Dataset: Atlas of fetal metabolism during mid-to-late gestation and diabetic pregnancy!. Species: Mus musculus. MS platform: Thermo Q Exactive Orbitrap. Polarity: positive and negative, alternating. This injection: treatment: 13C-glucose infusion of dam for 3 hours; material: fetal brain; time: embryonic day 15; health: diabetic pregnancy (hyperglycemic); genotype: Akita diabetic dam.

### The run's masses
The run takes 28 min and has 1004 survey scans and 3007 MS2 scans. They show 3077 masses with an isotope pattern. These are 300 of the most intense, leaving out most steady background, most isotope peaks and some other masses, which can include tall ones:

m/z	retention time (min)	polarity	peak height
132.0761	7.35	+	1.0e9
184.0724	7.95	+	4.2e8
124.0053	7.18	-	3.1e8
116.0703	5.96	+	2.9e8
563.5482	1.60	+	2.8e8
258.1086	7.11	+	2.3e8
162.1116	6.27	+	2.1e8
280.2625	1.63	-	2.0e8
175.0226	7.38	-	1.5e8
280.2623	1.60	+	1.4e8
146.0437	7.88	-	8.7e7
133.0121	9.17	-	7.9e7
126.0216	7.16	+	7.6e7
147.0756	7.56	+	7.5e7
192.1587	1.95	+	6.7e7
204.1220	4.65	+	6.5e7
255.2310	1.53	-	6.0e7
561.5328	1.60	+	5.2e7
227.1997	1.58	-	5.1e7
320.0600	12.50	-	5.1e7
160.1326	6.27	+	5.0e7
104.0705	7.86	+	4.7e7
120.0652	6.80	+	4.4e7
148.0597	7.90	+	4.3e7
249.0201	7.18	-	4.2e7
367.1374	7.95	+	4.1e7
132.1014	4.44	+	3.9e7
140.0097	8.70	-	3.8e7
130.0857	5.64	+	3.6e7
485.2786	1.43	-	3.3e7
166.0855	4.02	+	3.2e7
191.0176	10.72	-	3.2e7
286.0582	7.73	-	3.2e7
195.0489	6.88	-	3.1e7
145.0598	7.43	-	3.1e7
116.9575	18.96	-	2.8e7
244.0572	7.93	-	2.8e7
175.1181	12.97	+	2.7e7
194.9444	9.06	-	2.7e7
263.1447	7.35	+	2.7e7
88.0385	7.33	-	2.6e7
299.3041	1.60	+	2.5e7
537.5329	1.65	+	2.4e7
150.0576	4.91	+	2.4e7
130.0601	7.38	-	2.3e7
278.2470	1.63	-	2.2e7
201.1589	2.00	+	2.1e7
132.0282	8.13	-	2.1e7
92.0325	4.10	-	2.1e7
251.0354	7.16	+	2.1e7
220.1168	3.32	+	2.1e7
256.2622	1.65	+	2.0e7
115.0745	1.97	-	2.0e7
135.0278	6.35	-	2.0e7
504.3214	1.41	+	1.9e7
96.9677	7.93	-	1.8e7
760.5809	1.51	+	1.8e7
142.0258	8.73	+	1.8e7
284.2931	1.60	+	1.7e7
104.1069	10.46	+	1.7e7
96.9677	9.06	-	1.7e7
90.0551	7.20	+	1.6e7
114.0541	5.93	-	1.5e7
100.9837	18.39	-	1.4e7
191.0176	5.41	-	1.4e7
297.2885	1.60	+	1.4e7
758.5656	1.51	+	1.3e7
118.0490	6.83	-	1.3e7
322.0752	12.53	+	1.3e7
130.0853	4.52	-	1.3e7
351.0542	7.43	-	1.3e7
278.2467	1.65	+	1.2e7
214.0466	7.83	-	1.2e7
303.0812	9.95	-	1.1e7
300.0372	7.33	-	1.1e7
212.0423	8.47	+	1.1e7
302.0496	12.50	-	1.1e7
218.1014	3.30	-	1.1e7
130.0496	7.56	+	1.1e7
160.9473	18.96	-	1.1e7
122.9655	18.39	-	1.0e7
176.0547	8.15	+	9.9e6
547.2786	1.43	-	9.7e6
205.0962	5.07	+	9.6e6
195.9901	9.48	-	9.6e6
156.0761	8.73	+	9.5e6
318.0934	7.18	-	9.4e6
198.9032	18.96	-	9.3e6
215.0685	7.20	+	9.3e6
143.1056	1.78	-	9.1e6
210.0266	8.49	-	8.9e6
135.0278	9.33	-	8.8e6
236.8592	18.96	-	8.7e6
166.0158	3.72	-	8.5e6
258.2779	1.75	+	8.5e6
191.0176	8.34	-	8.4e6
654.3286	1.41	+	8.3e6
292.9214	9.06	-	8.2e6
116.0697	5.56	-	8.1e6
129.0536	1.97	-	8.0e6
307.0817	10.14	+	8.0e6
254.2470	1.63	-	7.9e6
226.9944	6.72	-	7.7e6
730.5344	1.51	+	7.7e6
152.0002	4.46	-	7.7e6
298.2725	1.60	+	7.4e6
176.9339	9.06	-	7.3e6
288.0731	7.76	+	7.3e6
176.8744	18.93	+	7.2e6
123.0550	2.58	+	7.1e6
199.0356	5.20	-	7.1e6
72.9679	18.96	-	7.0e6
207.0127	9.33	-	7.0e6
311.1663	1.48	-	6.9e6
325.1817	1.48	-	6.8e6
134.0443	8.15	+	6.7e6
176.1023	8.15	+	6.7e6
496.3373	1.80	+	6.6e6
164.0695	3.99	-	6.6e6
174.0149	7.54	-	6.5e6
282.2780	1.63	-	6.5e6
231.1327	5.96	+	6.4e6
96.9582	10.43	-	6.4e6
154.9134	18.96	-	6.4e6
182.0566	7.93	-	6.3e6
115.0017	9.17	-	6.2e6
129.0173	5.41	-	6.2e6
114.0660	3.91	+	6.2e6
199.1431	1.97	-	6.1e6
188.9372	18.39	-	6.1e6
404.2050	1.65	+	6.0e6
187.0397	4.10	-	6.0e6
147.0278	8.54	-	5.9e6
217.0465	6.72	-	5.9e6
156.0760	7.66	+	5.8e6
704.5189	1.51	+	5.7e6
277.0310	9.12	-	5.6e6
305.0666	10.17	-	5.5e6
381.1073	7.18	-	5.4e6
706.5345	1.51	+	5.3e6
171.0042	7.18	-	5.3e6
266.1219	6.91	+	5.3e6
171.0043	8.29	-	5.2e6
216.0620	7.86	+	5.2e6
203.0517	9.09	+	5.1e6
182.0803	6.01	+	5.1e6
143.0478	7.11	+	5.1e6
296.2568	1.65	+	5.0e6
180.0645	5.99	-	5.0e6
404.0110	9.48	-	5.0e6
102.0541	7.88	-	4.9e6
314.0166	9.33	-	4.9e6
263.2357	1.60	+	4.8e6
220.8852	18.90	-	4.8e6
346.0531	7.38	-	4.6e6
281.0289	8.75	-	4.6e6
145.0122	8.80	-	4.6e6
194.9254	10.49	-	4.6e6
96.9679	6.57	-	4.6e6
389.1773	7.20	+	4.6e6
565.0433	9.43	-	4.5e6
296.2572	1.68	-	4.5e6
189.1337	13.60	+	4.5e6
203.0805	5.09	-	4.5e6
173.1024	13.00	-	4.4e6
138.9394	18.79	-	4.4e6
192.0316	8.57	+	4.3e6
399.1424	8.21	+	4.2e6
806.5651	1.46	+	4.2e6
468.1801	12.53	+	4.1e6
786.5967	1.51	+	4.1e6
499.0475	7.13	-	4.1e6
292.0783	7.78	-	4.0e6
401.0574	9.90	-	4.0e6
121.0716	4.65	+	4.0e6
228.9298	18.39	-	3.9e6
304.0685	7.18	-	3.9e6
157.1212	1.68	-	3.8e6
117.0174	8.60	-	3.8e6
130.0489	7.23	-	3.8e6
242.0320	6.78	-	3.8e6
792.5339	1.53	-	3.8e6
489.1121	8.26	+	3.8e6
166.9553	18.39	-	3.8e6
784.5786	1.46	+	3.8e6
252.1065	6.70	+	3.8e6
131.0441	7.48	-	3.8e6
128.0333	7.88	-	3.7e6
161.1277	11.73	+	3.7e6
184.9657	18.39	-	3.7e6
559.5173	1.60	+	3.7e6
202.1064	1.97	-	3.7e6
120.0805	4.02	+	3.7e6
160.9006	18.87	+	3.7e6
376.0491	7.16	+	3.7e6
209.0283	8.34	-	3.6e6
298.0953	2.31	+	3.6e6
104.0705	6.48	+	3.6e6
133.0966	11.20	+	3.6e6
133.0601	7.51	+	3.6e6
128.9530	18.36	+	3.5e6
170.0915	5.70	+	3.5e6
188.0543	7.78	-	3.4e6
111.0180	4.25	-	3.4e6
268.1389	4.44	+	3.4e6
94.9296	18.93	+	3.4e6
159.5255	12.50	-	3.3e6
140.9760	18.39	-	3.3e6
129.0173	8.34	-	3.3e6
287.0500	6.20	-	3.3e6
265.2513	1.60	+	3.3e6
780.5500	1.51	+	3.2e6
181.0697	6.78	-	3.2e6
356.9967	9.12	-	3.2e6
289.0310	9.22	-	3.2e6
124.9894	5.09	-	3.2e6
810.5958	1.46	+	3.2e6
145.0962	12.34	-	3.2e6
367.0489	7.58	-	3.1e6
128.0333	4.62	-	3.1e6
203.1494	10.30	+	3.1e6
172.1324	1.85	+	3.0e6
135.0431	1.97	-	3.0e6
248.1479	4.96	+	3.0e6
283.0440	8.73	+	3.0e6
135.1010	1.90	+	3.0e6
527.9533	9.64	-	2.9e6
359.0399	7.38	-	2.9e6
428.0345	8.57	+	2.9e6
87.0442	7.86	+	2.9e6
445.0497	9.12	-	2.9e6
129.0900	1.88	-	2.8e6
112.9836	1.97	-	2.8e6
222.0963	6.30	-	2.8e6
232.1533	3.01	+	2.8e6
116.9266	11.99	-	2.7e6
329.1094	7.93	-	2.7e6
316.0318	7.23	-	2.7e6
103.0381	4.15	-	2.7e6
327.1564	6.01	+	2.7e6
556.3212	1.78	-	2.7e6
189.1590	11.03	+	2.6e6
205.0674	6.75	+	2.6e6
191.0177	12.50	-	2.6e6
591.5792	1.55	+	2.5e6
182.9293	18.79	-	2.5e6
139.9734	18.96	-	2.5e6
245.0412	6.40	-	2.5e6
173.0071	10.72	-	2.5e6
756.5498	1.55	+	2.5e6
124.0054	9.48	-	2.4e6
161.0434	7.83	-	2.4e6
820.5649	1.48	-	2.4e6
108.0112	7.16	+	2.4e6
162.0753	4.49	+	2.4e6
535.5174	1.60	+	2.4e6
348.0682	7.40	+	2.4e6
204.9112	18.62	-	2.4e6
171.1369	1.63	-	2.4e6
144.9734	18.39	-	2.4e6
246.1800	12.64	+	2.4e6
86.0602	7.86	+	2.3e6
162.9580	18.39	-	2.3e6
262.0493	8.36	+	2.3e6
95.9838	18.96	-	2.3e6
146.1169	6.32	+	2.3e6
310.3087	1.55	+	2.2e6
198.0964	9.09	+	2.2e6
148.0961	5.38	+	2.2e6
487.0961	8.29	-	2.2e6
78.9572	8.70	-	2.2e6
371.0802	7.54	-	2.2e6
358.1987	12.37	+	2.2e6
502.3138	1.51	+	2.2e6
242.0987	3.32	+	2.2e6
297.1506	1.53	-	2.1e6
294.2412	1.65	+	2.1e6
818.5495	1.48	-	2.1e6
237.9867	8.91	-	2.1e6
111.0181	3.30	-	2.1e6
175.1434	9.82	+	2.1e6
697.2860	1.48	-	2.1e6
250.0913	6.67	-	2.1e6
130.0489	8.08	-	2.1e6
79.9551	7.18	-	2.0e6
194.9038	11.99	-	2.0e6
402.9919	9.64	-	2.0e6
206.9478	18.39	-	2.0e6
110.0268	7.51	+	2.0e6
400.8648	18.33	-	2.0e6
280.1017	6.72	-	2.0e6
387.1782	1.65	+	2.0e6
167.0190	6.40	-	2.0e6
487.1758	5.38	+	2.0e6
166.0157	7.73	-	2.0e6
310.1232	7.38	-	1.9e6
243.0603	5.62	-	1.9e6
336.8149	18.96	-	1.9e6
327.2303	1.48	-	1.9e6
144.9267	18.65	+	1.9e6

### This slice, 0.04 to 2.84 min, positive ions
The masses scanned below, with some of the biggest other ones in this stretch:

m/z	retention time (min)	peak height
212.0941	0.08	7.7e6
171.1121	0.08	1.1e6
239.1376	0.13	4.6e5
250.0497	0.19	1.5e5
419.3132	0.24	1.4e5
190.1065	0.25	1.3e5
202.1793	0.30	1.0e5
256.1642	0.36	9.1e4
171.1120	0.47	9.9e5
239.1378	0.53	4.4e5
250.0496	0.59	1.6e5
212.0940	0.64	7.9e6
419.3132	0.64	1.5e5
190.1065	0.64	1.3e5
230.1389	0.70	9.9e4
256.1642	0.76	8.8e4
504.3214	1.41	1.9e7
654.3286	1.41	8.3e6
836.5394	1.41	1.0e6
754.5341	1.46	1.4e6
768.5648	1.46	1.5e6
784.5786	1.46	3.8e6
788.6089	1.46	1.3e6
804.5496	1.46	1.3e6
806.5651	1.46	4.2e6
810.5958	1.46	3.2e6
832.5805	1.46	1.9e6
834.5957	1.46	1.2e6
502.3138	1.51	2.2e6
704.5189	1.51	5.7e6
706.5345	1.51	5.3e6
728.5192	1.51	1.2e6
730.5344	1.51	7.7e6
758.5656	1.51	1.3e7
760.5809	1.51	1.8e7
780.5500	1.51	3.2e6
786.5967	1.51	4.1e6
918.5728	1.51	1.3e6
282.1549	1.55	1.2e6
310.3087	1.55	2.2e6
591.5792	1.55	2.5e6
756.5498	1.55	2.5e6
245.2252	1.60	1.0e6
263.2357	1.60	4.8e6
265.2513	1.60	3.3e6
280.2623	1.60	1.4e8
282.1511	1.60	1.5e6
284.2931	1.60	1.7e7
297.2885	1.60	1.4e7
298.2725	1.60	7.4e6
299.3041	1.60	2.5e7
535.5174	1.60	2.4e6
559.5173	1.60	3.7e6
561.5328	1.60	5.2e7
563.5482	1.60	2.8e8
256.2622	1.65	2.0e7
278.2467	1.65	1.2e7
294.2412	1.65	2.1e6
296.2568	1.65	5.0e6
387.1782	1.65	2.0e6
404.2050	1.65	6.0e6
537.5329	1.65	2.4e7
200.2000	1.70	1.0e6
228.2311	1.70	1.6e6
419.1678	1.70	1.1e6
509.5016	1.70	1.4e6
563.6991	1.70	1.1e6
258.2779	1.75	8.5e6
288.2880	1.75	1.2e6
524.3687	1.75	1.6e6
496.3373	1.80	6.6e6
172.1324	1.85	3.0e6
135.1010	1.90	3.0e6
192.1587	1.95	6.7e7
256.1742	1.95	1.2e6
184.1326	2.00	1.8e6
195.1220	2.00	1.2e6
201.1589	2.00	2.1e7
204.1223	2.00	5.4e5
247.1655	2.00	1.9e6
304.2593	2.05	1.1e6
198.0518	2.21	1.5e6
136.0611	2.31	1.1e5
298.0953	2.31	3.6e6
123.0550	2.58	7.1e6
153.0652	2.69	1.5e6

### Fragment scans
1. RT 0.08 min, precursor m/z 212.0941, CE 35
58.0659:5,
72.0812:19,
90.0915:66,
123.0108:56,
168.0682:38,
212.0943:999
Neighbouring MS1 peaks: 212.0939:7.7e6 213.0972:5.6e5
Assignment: Composition C7H18NO4S+; not identified further. Likely class: Organic sulfonic acids and derivatives.

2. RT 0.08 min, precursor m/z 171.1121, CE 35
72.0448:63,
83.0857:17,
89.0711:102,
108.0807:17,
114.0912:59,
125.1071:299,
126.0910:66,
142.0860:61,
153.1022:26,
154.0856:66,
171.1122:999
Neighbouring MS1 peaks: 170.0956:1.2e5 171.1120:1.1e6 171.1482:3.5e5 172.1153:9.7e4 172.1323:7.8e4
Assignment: Composition C8H15N2O2+; not identified further.
Ranked candidates for C8H14N2O2 [M+H]+:
  1,5-diazecane-2,6-dione, O=C1CCCCNC(=O)CCN1 0.10
  none of these 0.90

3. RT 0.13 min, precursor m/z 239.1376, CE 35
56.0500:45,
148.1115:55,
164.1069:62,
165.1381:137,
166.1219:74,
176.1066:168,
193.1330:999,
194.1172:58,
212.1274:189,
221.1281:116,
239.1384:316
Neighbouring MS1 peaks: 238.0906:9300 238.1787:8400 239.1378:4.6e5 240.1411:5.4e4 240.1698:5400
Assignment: Assigned ions: 212.1274 C11H18NO3+, 193.1330 C11H17N2O+. Composition C12H19N2O3+; not identified further.
Ranked candidates for C12H18N2O3 [M+H]+:
  O=C(O)C1C2CNCC(C2)C2CCCC(=O)N21 0.04
  2-amino-6-(2-formyl-5-methylpyrrol-1-yl)hexanoic acid, Cc1ccc(C=O)n1CCCCC(N)C(=O)O (in silico) 0.04
  O=C(O)C1CC2(CN1)CC1(CCCC1)NC2=O 0.03
  none of these 0.89

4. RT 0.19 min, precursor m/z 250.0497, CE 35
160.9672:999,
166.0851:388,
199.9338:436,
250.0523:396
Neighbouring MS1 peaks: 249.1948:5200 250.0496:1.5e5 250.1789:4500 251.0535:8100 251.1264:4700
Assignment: Composition C7H17KNO4S+; not identified further. Another ion of the same compound would help confirm this.

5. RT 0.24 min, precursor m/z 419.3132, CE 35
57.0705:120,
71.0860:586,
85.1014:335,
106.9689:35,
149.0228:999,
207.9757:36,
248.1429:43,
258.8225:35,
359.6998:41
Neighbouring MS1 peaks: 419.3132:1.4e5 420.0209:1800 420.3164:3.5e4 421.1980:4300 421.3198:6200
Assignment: Composition C26H43O4+; not identified further.

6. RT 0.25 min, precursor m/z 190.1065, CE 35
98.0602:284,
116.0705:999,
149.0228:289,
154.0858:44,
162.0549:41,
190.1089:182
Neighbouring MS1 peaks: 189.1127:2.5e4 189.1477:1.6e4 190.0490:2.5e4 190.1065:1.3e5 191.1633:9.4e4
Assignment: Composition C8H16NO4+; not identified further.

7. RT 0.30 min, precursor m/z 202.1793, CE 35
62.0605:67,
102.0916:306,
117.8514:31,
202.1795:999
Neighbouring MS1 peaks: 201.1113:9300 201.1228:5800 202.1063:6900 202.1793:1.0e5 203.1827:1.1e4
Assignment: Peaks explained: 102.0916 C5H12NO+, 62.0605 C2H8NO+. Composition C11H24NO2+; not identified further.
Ranked candidates for C11H23NO2 [M+H]+:
  4-Hydroxy-1-(2-hydroxyethyl)-2,2,6,6-tetramethylpiperidine, CC1(C)CC(O)CC(C)(C)N1CCO 0.35
  none of these 0.65

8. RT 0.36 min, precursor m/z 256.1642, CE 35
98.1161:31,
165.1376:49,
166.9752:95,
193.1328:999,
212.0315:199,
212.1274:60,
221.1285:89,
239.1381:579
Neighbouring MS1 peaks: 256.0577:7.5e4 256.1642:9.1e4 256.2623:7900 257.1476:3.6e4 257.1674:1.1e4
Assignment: Ion C12H22N3O3+, likely [M+NH4]+ of C12H18N2O3; structure open.

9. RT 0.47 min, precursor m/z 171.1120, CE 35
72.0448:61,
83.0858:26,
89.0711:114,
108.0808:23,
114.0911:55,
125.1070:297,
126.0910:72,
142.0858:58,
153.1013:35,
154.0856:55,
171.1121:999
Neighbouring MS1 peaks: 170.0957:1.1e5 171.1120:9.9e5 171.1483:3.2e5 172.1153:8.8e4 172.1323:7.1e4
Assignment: Composition C8H15N2O2+; not identified further.
Ranked candidates for C8H14N2O2 [M+H]+:
  1,5-diazecane-2,6-dione, O=C1CCCCNC(=O)CCN1 0.10
  none of these 0.90

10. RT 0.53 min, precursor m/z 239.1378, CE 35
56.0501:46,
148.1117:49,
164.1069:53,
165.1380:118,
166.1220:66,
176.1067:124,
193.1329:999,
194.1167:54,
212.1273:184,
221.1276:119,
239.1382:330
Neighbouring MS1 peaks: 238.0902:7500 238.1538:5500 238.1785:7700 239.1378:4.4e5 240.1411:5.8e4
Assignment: Assigned ions: 221.1276 C12H17N2O2+, 212.1273 C11H18NO3+, 193.1329 C11H17N2O+, 176.1067 C11H14NO+, 166.1220 C10H16NO+, 165.1380 C10H17N2+. Composition C12H19N2O3+; not identified further.
Ranked candidates for C12H18N2O3 [M+H]+:
  O=C(O)C1C2CNCC(C2)C2CCCC(=O)N21 0.04
  2-amino-6-(2-formyl-5-methylpyrrol-1-yl)hexanoic acid, Cc1ccc(C=O)n1CCCCC(N)C(=O)O (in silico) 0.04
  O=C(O)C1CC2(CN1)CC1(CCCC1)NC2=O 0.03
  none of these 0.89

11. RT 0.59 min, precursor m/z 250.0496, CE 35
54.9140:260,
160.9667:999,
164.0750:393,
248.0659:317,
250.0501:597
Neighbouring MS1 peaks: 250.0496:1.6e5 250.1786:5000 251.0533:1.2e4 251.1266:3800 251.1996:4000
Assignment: Composition C7H17KNO4S+; not identified further. Another ion of the same compound would help confirm this.

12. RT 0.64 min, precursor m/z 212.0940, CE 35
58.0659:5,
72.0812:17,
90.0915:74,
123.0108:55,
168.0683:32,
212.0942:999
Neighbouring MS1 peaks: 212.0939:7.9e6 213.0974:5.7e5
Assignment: Fragment formulas: 168.0683 C5H14NO3S+, 123.0108 C3H7O3S+, 90.0915 C4H12NO+. Composition C7H18NO4S+; not identified further. Likely class: Organic sulfonic acids and derivatives.

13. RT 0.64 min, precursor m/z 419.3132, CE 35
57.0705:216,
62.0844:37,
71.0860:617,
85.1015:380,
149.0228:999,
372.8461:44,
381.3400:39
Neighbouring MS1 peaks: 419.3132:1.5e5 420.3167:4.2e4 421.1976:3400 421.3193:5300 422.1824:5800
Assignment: Fragments: 149.0228 C8H5O3+, 71.0860 C5H11+. Composition C26H43O4+; not identified further.

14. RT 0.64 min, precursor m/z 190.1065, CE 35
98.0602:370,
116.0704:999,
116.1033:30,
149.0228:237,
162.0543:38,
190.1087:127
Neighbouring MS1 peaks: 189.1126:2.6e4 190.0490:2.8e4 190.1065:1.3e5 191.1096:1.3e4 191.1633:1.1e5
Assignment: Assigned ions: 116.0704 C5H10NO2+, 98.0602 C5H8NO+. Composition C8H16NO4+; not identified further. Likely class: Carboxylic acids and derivatives.

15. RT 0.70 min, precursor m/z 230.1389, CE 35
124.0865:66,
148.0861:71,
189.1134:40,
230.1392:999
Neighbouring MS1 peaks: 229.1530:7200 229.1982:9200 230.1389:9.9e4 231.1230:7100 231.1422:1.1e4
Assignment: Composition C12H16N5+; not identified further.

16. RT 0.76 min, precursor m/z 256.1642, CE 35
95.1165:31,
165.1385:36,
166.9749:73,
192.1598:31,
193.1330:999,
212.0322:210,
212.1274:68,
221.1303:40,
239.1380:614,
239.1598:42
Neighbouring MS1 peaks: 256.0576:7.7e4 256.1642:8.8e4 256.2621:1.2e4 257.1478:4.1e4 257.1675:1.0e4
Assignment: Ion C12H22N3O3+, likely [M+NH4]+ of C12H18N2O3; structure open.

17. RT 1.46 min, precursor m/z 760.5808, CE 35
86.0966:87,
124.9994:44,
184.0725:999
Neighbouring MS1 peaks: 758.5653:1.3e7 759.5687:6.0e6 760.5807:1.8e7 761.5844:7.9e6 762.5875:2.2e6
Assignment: Assigned ions: 184.0725 C5H15NO4P+, 124.9994 C2H6O4P+, 86.0966 C5H12N+. phosphatidylcholine; PC 34:1; C42H82NO8P; [M+H]+.

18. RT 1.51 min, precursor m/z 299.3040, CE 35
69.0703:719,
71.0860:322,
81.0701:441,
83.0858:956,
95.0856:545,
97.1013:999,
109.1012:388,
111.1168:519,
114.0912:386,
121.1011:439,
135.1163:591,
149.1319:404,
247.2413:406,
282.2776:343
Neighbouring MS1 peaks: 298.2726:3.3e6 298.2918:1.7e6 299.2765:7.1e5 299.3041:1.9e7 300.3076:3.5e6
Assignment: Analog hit: FA 18:1 amide | [M+H]+ | delta +17.0265 | +H3N. (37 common, 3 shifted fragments) Ion formula C18H39N2O+. Likely change: ammonia added, most simply the ammonium adduct of the same compound.

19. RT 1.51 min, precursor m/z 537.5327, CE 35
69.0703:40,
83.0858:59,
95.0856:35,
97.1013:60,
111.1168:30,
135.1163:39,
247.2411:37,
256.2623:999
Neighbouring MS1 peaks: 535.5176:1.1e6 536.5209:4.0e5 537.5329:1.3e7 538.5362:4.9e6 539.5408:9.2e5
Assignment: Composition C34H69N2O2+; not identified further.

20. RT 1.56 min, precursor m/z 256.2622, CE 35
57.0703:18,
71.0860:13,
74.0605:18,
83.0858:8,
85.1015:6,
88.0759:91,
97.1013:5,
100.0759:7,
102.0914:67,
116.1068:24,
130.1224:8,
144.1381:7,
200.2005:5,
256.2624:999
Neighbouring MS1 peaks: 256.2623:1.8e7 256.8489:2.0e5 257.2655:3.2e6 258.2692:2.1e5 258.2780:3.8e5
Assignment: Appears at about the same time as scan 19, whose fragments include this mass, so it may be a piece formed before the scan. Going by this scan only: Neutral formula C16H33NO ([M+H]+); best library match Palmitamide, SMILES CCCCCCCCCCCCCCCC(N)=O. Branching and double-bond position are not determined by this spectrum.

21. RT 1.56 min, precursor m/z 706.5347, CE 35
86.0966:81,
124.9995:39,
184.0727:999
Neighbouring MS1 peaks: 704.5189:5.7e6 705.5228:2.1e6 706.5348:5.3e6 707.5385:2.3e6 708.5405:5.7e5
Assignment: Assigned product ions: 184.0727 C5H15NO4P+, 86.0966 C5H12N+. phosphatidylcholine; PC 30:0; C38H76NO8P; [M+H]+.

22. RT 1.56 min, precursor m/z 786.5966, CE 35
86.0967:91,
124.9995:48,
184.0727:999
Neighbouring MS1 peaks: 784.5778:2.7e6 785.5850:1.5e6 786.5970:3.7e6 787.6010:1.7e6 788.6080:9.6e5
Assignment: PC 36:2, C44H84NO8P, [M+H]+; phosphatidylcholine by its class-specific fragments.

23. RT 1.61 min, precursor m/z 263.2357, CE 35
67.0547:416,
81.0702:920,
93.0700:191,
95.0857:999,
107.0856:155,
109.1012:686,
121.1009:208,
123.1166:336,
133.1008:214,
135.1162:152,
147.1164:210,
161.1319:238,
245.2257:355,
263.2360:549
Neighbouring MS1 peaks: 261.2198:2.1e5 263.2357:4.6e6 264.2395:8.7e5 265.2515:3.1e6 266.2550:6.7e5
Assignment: Composition C18H31O+; not identified further.

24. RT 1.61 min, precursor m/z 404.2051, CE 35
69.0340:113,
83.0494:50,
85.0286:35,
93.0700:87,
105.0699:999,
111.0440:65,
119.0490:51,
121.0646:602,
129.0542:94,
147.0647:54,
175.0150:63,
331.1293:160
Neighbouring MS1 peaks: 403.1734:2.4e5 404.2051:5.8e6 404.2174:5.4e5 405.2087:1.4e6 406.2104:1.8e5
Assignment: Ion C22H30NO6+, likely [M+NH4]+ of C22H26O6; structure open.
Ranked candidates for C22H26O6 [M+NH4]+:
  Cc1ccc(C2OC3COC(c4ccc(C)cc4)OC3C(C(O)CO)O2)cc1 0.47
  Cc1ccc(C2OCC(C(O)C(O)C3COC(c4ccc(C)cc4)O3)O2)cc1 0.09
  Cc1ccccc1C1OC2COC(c3ccccc3C)OC2C(C(O)CO)O1 0.04
  Cc1ccc(C2OCC(C3OC(c4ccc(C)cc4)OC3C(O)CO)O2)cc1 0.03
  none of these 0.37

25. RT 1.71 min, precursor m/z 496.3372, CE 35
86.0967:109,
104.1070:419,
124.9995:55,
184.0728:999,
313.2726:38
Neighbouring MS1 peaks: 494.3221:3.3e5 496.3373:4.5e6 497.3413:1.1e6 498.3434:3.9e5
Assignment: LPC 16:0, C24H50NO7P, [M+H]+; lysophosphatidylcholine by its class-specific fragments.

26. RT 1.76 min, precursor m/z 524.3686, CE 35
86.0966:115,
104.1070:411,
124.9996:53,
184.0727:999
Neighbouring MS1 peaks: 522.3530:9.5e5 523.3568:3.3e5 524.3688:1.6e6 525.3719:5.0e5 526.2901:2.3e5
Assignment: LPC 18:0, C26H54NO7P, [M+H]+; lysophosphatidylcholine by its class-specific fragments.

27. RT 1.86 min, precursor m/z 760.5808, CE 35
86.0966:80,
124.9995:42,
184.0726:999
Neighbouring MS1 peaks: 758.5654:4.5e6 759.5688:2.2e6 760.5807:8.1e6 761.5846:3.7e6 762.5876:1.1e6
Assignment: Assigned product ions: 184.0726 C5H15NO4P+, 124.9995 C2H6O4P+, 86.0966 C5H12N+. Lipid: PC 34:1 (C42H82NO8P, [M+H]+).

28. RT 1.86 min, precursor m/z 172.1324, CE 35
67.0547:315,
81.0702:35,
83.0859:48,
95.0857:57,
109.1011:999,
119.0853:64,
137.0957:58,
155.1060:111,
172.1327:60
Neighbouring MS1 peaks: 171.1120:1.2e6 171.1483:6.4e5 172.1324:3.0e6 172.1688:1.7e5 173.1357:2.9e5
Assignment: Composition C9H18NO2+; not identified further.

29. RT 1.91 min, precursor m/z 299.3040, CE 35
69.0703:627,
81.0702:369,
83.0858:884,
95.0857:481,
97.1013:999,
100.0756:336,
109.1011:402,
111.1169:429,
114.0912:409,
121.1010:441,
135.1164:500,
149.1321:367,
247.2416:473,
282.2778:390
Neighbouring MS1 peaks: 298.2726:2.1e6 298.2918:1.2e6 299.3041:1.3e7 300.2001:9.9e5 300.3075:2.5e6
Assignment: Fragment formulas: 97.1013 C7H13+, 83.0858 C6H11+. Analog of FA 18:1 amide; mass difference +17.0265, +H3N. 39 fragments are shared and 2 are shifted. That gives C18H39N2O+. Probably ammonia added, most simply the ammonium adduct of the same compound; the site is not known.

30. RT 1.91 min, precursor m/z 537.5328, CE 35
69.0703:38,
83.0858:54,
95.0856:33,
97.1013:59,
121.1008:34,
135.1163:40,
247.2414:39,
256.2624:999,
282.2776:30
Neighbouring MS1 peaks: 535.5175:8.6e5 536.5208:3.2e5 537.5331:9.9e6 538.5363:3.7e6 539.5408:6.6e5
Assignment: Assigned ions: 256.2624 C16H34NO+, 135.1163 C10H15+, 97.1013 C7H13+, 83.0858 C6H11+. Composition C34H69N2O2+; not identified further.

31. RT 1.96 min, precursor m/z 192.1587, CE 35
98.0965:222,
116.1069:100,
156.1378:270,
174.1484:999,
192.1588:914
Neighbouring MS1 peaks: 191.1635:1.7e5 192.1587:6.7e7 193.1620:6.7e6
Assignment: [M+H]+ of Triisopropanolamine (C9H21NO3); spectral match. CC(O)CN(CC(C)O)CC(C)O

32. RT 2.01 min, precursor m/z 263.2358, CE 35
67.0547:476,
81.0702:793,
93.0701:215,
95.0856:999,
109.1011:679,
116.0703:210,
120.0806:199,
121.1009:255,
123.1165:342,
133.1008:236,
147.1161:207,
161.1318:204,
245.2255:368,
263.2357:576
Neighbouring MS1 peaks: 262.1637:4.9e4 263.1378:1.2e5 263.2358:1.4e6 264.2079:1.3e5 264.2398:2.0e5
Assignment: Formula only (level 4): ion C18H31O+; adduct uncertain.

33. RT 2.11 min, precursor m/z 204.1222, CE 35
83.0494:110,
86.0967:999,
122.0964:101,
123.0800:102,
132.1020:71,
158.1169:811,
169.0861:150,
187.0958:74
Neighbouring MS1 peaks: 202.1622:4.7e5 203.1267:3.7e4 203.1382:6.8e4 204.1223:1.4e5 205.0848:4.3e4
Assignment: Composition C9H18NO4+; not identified further.

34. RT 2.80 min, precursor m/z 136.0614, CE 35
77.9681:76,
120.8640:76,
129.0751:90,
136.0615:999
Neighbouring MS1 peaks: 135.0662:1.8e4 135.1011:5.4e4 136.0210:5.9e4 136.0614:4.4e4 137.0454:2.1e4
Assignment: Tentative composition C5H6N5+. The spectrum may be mixed.

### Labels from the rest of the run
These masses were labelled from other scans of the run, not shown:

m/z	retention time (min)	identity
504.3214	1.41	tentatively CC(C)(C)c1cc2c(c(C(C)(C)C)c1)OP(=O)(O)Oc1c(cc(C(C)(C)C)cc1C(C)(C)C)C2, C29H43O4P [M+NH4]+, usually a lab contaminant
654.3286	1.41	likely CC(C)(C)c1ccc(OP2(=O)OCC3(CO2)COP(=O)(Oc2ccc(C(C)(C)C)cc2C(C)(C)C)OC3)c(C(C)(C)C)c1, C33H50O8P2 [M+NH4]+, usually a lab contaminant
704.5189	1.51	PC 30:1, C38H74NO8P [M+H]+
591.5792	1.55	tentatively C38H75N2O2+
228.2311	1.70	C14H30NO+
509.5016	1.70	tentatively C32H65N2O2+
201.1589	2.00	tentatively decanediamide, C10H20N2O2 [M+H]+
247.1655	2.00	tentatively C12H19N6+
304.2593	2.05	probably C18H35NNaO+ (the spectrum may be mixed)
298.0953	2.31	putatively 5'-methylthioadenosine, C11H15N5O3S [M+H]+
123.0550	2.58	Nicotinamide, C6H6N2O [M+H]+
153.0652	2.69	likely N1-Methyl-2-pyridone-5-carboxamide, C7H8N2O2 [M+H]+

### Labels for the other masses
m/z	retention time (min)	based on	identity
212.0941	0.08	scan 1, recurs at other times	C7H18NO4S+ (perhaps background, or a peak's tail)
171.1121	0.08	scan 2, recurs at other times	C8H15N2O2+ (perhaps background, or a peak's tail)
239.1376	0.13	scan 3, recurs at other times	C12H19N2O3+ (perhaps background, or a peak's tail)
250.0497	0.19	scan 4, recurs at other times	probably C7H17KNO4S+ (perhaps background, or a peak's tail)
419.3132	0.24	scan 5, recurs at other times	C26H43O4+ (perhaps background, or a peak's tail)
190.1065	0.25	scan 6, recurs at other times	C8H16NO4+ (perhaps background, or a peak's tail)
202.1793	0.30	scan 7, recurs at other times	C11H24NO2+ (perhaps background, or a peak's tail)
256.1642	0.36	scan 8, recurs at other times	probably C12H18N2O3 [M+NH4]+ (perhaps background, or a peak's tail)
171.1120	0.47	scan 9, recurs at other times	C8H15N2O2+ (perhaps background, or a peak's tail)
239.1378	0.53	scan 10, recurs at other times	C12H19N2O3+ (perhaps background, or a peak's tail)
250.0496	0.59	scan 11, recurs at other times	probably C7H17KNO4S+ (perhaps background, or a peak's tail)
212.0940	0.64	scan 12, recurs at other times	C7H18NO4S+ (perhaps background, or a peak's tail)
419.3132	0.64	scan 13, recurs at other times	C26H43O4+ (perhaps background, or a peak's tail)
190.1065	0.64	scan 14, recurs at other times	C8H16NO4+ (perhaps background, or a peak's tail)
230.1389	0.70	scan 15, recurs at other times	C12H16N5+ (perhaps background, or a peak's tail)
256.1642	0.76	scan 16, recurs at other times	probably C12H18N2O3 [M+NH4]+ (perhaps background, or a peak's tail)
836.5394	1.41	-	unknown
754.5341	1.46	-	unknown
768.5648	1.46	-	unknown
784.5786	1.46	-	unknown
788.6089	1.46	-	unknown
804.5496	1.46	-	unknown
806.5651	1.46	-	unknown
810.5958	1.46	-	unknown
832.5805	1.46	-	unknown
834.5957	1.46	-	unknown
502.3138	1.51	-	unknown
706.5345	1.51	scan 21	PC 30:0, C38H76NO8P [M+H]+
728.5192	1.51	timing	probably [M+Na]+ of the molecule that gives 706.5345 (PC 30:0)
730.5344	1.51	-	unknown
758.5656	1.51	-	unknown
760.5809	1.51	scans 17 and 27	PC 34:1, C42H82NO8P [M+H]+
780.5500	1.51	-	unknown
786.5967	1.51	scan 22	PC 36:2, C44H84NO8P [M+H]+
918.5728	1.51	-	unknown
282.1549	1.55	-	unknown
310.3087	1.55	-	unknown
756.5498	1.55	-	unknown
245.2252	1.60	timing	probably [M+H-H2O]+ of the molecule that gives 263.2357 (C18H30O)
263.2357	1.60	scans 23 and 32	C18H31O+, which with 280.2623 and 245.2252 fits [M+H]+ of C18H30O
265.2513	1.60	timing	probably [M+H-NH3]+ of the molecule that gives 299.3041 (C18H35NO)
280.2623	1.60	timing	probably [M+NH4]+ of the molecule that gives 263.2357 (C18H30O)
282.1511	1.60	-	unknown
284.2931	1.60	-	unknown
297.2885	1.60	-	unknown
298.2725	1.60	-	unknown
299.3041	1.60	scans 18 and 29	C18H39N2O+, which with 563.5482 and 265.2513 fits [M+NH4]+ of C18H35NO
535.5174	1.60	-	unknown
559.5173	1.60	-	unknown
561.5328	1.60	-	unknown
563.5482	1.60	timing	probably [2M+H]+ of the molecule that gives 299.3041 (C18H35NO)
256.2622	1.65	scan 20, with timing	putatively Palmitamide or an isomer, C16H33NO [M+H]+, usually a lab contaminant, though it may just be an in-source fragment of the molecule that gives 537.5329 (C34H69N2O2+)
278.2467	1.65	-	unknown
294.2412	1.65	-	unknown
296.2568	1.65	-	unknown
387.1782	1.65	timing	probably [M+H]+ of the molecule that gives 404.2050 (C22H26O6)
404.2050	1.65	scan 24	probably C22H26O6 [M+NH4]+
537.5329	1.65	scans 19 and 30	C34H69N2O2+
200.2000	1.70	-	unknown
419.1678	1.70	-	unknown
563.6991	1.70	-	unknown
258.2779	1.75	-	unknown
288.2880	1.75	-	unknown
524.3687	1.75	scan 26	LPC 18:0, C26H54NO7P [M+H]+
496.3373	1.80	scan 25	LPC 16:0, C24H50NO7P [M+H]+
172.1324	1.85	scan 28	C9H18NO2+
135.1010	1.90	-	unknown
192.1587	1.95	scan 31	putatively Triisopropanolamine, C9H21NO3 [M+H]+, usually a lab contaminant
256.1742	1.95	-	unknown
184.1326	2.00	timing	probably [M+H-NH3]+ of the molecule that gives 201.1589 (tentatively decanediamide)
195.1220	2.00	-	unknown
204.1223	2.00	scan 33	C9H18NO4+
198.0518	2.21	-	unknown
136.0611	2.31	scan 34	tentatively C5H6N5+ (the spectrum may be mixed)

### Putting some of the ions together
- At 1.51 min, 2 masses probably come from one molecule, PC 30:0 (C38H76NO8P): 706.5345 [M+H]+ and 728.5192 [M+Na]+.
- At 1.60 min, 3 masses probably come from one molecule, C18H35NO: 299.3041 [M+NH4]+, 563.5482 [2M+H]+ and 265.2513 [M+H-NH3]+.
- At 1.60 min, 3 masses probably come from one molecule, C18H30O: 263.2357 [M+H]+, 280.2623 [M+NH4]+ and 245.2252 [M+H-H2O]+.
- At 1.65 min, 2 masses probably come from one molecule, C22H26O6: 404.2050 [M+NH4]+ and 387.1782 [M+H]+.
- At 2.00 min, 2 masses probably come from one molecule, tentatively decanediamide (C10H20N2O2): 201.1589 [M+H]+ and 184.1326 [M+H-NH3]+.